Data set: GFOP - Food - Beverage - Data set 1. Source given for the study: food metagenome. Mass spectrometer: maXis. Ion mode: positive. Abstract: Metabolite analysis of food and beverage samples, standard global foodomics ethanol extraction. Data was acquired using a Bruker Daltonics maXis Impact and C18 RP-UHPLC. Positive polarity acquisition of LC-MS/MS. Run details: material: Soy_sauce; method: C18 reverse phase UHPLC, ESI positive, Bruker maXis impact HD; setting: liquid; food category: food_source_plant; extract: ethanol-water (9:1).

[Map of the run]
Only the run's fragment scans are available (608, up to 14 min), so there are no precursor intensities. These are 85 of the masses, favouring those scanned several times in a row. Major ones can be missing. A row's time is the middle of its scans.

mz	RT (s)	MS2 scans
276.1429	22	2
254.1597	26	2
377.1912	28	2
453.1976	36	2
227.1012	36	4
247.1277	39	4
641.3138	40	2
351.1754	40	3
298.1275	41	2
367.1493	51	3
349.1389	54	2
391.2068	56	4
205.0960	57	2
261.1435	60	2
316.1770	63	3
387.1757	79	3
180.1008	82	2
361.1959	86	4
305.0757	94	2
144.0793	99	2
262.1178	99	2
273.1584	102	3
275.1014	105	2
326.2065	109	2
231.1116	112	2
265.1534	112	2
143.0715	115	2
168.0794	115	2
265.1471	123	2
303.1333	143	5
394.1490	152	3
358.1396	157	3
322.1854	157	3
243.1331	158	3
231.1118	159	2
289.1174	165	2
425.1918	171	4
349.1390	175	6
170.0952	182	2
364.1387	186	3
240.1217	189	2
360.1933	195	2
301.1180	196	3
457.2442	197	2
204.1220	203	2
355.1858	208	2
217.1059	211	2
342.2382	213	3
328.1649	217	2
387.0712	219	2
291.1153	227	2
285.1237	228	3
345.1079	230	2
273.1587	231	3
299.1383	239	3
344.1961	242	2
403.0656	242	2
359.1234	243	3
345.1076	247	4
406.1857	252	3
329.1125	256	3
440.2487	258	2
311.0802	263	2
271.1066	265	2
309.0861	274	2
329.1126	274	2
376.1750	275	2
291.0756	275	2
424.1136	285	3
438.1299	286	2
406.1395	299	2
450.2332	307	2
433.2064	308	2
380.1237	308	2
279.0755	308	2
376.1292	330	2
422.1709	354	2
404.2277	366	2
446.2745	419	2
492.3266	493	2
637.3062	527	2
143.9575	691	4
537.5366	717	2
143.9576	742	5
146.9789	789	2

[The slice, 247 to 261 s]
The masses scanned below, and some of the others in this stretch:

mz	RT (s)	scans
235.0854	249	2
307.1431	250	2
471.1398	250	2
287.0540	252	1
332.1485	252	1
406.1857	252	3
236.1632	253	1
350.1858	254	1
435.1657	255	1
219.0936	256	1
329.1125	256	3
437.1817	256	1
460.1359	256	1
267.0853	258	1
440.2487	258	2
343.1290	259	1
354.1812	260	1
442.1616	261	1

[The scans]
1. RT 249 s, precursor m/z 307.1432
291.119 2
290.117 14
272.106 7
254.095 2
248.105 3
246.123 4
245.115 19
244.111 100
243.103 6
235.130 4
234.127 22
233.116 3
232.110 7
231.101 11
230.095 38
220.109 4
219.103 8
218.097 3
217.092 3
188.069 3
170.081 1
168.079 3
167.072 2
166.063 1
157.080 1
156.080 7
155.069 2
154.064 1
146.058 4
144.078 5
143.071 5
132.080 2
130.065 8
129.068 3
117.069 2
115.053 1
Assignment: Precursor loses NH3 to 290.117. Assigned ions: 290.117 C19H16NO2+, 244.111 C18H14N+, 234.127 C17H16N+, 232.110 C17H14N+, 230.095 C17H12N+, 130.065 C9H8N+. [M+H]+ of C19H18N2O2; best candidate, uncertain: O=C(O)C1Cc2c([nH]c3ccccc23)C(Cc2ccccc2)N1.
Possible structures for C19H18N2O2 [M+H]+ (probability): 0.69 O=C(O)C1Cc2c([nH]c3ccccc23)C(Cc2ccccc2)N1 | 0.31 not listed

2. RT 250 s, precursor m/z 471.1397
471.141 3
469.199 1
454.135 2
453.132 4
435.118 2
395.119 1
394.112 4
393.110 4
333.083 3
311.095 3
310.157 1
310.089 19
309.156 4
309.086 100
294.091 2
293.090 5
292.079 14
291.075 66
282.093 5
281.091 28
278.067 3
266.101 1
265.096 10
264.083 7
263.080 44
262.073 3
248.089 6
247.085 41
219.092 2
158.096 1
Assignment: Precursor loses C6H10O5 to 309.086, C6H12O6 to 291.075. Likely formula C23H22N2O9 ([M+H]+, ion C23H23N2O9+).

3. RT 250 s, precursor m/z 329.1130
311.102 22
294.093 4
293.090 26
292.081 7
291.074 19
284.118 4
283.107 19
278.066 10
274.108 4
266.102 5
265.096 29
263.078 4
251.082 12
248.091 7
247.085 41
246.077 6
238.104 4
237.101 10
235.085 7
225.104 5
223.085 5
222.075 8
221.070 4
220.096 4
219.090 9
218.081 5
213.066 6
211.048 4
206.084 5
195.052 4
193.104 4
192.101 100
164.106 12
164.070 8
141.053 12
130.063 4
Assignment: Precursor loses H2O to 311.102, 2 H2O to 293.090, CH2O2 to 283.107, CH2O2 + H2O to 265.096. Likely formula C17H16N2O5 ([M+H]+, ion C17H17N2O5+). This scan alone may not settle the call.
Possible structures for C17H16N2O5 [M+H]+ (probability): 0.12 O=C(O)c1cc2c([nH]c3ccccc32)c(C(=O)CCC(O)CO)n1 (in silico) | 0.88 not listed

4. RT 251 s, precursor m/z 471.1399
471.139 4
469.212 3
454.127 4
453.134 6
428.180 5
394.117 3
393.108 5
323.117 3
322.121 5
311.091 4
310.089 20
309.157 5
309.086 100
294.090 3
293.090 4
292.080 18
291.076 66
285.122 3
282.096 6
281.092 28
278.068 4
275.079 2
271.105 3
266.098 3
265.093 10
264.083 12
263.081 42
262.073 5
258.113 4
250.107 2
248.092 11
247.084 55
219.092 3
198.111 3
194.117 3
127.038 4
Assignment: Precursor loses C6H10O5 to 309.086, C6H12O6 to 291.076. Fragments: 309.086 C17H13N2O4+, 291.076 C17H11N2O3+, 281.092 C16H13N2O3+, 265.093 C16H13N2O2+, 263.081 C16H11N2O2+, 247.084 C16H11N2O+. Likely formula C23H22N2O9 ([M+H]+, ion C23H23N2O9+).

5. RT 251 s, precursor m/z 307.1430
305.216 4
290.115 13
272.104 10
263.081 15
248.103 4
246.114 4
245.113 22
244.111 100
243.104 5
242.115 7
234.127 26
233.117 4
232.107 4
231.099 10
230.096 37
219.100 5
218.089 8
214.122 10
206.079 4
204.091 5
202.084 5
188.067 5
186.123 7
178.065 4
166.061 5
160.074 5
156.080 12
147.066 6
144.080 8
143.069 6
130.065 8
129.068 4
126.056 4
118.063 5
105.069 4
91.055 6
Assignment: Assigned product ions: 263.081 C16H11N2O2+, 244.111 C18H14N+, 234.127 C17H16N+, 230.096 C17H12N+. Likely formula C19H18N2O2 ([M+H]+, ion C19H19N2O2+).
Possible structures for C19H18N2O2 [M+H]+ (probability): 0.37 O=C(O)C1Cc2c([nH]c3ccccc23)C(Cc2ccccc2)N1 | 0.03 CC1(c2ccccc2)NC(C(=O)O)Cc2c1[nH]c1ccccc21 | 0.60 not listed

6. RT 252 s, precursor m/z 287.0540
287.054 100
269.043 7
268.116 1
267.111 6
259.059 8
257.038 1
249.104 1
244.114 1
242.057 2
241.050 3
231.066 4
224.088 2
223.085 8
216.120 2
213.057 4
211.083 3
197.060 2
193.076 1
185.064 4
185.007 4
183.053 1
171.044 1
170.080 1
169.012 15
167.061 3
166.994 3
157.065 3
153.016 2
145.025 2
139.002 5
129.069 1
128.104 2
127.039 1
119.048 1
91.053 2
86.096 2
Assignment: Precursor loses H2O to 269.043, CO to 259.059. Low-mass fragments fit 129.069 C10H9+, 127.039 C6H7O3+, 91.053 C7H7+, 86.096 C5H12N+. Commonly read as 86.096 (leucine or isoleucine immonium), though other structures fit. Formula: undetermined. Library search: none.

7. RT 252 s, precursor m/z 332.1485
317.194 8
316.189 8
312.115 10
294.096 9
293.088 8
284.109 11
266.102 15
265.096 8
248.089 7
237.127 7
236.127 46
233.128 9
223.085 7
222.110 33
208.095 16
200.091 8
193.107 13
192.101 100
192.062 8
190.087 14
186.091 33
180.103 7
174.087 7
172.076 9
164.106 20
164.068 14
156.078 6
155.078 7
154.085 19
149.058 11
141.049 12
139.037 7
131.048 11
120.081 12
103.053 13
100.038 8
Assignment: Precursor loses C6H10O4 to 186.091. Fragment formulas: 236.127 C13H18NO3+, 222.110 C12H16NO3+, 192.101 C11H14NO2+, 164.106 C10H14NO+. Likely formula C18H21NO5 ([M+H]+, ion C18H22NO5+).

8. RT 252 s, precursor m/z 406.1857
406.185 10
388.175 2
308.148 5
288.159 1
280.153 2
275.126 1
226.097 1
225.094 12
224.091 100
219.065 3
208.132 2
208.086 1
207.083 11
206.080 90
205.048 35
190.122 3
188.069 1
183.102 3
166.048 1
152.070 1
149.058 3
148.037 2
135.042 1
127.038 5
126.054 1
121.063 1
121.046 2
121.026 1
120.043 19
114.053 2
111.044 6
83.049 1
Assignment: Fragments: 224.091 C11H14NO4+, 206.080 C11H12NO3+. Composition C21H28NO7+; not identified further.

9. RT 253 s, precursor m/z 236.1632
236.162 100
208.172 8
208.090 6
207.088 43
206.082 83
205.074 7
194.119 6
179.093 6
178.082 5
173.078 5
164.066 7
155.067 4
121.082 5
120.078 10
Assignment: Best ion formula, uncertain: C14H22NO2+.

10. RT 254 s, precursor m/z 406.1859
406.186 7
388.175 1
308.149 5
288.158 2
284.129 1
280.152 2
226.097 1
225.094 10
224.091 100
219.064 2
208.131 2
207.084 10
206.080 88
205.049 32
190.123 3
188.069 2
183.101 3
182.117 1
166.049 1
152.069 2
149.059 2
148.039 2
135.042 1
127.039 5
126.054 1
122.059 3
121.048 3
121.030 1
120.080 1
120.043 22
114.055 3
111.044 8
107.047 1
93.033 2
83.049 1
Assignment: Composition C21H28NO7+; not identified further.

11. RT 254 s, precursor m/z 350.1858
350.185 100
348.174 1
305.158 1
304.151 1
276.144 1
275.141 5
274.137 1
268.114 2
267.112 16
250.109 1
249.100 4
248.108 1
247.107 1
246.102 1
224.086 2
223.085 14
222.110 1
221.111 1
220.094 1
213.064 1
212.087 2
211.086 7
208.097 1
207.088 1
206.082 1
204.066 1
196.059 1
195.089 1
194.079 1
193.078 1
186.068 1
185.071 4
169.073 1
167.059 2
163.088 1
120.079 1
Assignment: Fragment formulas: 275.141 C20H19O+, 267.112 C16H15N2O2+, 223.085 C14H11N2O+, 211.086 C13H11N2O+. Best ion formula, uncertain: C21H24N3O2+.

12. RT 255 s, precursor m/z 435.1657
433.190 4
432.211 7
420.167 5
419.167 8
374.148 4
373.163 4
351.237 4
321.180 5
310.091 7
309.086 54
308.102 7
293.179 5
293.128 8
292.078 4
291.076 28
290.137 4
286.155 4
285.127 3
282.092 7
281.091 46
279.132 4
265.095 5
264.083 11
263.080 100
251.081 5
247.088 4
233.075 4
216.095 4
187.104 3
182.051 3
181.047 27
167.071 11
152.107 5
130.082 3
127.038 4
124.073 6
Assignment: Low-mass fragments fit 152.107 C9H14NO+. Formula candidates: C23H23N4O5+, score 0.13. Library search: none.

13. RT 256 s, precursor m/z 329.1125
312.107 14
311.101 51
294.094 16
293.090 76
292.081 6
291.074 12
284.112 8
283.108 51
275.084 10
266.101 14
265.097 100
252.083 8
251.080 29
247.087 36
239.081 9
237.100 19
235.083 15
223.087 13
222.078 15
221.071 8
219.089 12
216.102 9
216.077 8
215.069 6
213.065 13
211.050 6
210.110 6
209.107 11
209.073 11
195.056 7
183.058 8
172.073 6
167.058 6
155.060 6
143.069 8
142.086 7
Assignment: Fragments: 311.101 C17H15N2O4+, 293.090 C17H13N2O3+, 265.097 C16H13N2O2+. Likely formula C17H16N2O5 ([M+H]+, ion C17H17N2O5+). Likely class: Harmala alkaloids.
Possible structures for C17H16N2O5 [M+H]+ (probability): 0.17 O=C(O)c1cc2c([nH]c3ccccc32)c(C(=O)CCC(O)CO)n1 (in silico) | 0.83 not listed

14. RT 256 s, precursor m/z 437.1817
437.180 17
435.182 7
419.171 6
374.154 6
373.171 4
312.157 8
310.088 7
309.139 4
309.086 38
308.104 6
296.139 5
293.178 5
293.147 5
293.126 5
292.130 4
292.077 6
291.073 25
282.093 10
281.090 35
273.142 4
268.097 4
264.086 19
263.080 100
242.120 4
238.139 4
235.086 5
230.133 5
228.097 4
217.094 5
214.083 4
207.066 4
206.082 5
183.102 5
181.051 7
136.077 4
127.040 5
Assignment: Formula candidates: C23H25N4O5+, score 0.30. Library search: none.

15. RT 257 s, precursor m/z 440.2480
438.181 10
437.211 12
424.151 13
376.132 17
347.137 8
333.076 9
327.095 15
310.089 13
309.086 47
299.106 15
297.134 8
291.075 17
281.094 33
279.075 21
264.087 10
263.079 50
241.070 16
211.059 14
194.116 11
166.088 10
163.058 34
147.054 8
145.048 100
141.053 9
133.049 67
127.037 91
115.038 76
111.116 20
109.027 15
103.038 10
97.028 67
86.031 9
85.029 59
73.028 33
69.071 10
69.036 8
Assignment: [M+NH4]+ of C19H34O10; a weak lead is 1-Octen-3-yl primeveroside, C=CC(CCCCC)OC1OC(COC2OCC(O)C(O)C2O)C(O)C(O)C1O or something close to it. Likely class: Fatty Acyls.
Possible structures for C19H34O10 [M+NH4]+ (probability): 0.18 1-Octen-3-yl primeveroside, C=CC(CCCCC)OC1OC(COC2OCC(O)C(O)C2O)C(O)C(O)C1O | 0.82 not listed

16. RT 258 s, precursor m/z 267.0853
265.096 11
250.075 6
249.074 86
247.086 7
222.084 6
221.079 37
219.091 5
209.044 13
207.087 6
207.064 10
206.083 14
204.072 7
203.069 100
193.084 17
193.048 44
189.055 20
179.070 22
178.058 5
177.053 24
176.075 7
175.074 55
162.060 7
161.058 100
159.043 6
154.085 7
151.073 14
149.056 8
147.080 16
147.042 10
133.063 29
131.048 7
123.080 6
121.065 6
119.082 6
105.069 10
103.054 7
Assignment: Precursor loses H2O to 249.074, CH2O2 to 221.079, CH2O2 + H2O to 203.069, C2H2O3 to 193.084. Assigned ions: 203.069 C12H11O3+, 161.058 C10H9O2+. Likely formula C13H14O6 ([M+H]+, ion C13H15O6+).

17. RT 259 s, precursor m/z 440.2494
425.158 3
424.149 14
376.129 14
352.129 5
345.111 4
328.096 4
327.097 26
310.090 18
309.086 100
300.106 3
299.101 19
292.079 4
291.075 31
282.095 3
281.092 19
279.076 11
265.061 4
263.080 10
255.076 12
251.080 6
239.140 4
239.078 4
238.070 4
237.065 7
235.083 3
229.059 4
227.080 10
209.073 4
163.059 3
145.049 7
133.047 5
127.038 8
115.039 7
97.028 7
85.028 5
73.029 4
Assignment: Composition C19H38NO10+; not identified further. This scan alone may not settle the call. Some main peaks are unassigned, so the spectrum may be mixed.

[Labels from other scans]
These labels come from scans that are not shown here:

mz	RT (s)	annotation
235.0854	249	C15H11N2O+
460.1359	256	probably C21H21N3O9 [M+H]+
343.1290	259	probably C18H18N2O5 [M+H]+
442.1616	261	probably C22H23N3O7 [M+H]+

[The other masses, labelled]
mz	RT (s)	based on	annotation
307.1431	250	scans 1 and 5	tentatively O=C(O)C1Cc2c([nH]c3ccccc23)C(Cc2ccccc2)N1, C19H18N2O2 [M+H]+
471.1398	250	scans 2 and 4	probably C23H22N2O9 [M+H]+
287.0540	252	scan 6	unlabelled
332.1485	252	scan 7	probably C18H21NO5 [M+H]+
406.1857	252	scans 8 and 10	C21H28NO7+
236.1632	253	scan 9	tentatively C14H22NO2+
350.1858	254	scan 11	tentatively C21H24N3O2+
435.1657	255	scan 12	unlabelled
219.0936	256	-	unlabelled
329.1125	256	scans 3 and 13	probably C17H16N2O5 [M+H]+
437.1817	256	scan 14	unlabelled
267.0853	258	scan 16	probably C13H14O6 [M+H]+
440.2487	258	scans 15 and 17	tentatively 1-Octen-3-yl primeveroside or an isomer, C19H34O10 [M+NH4]+
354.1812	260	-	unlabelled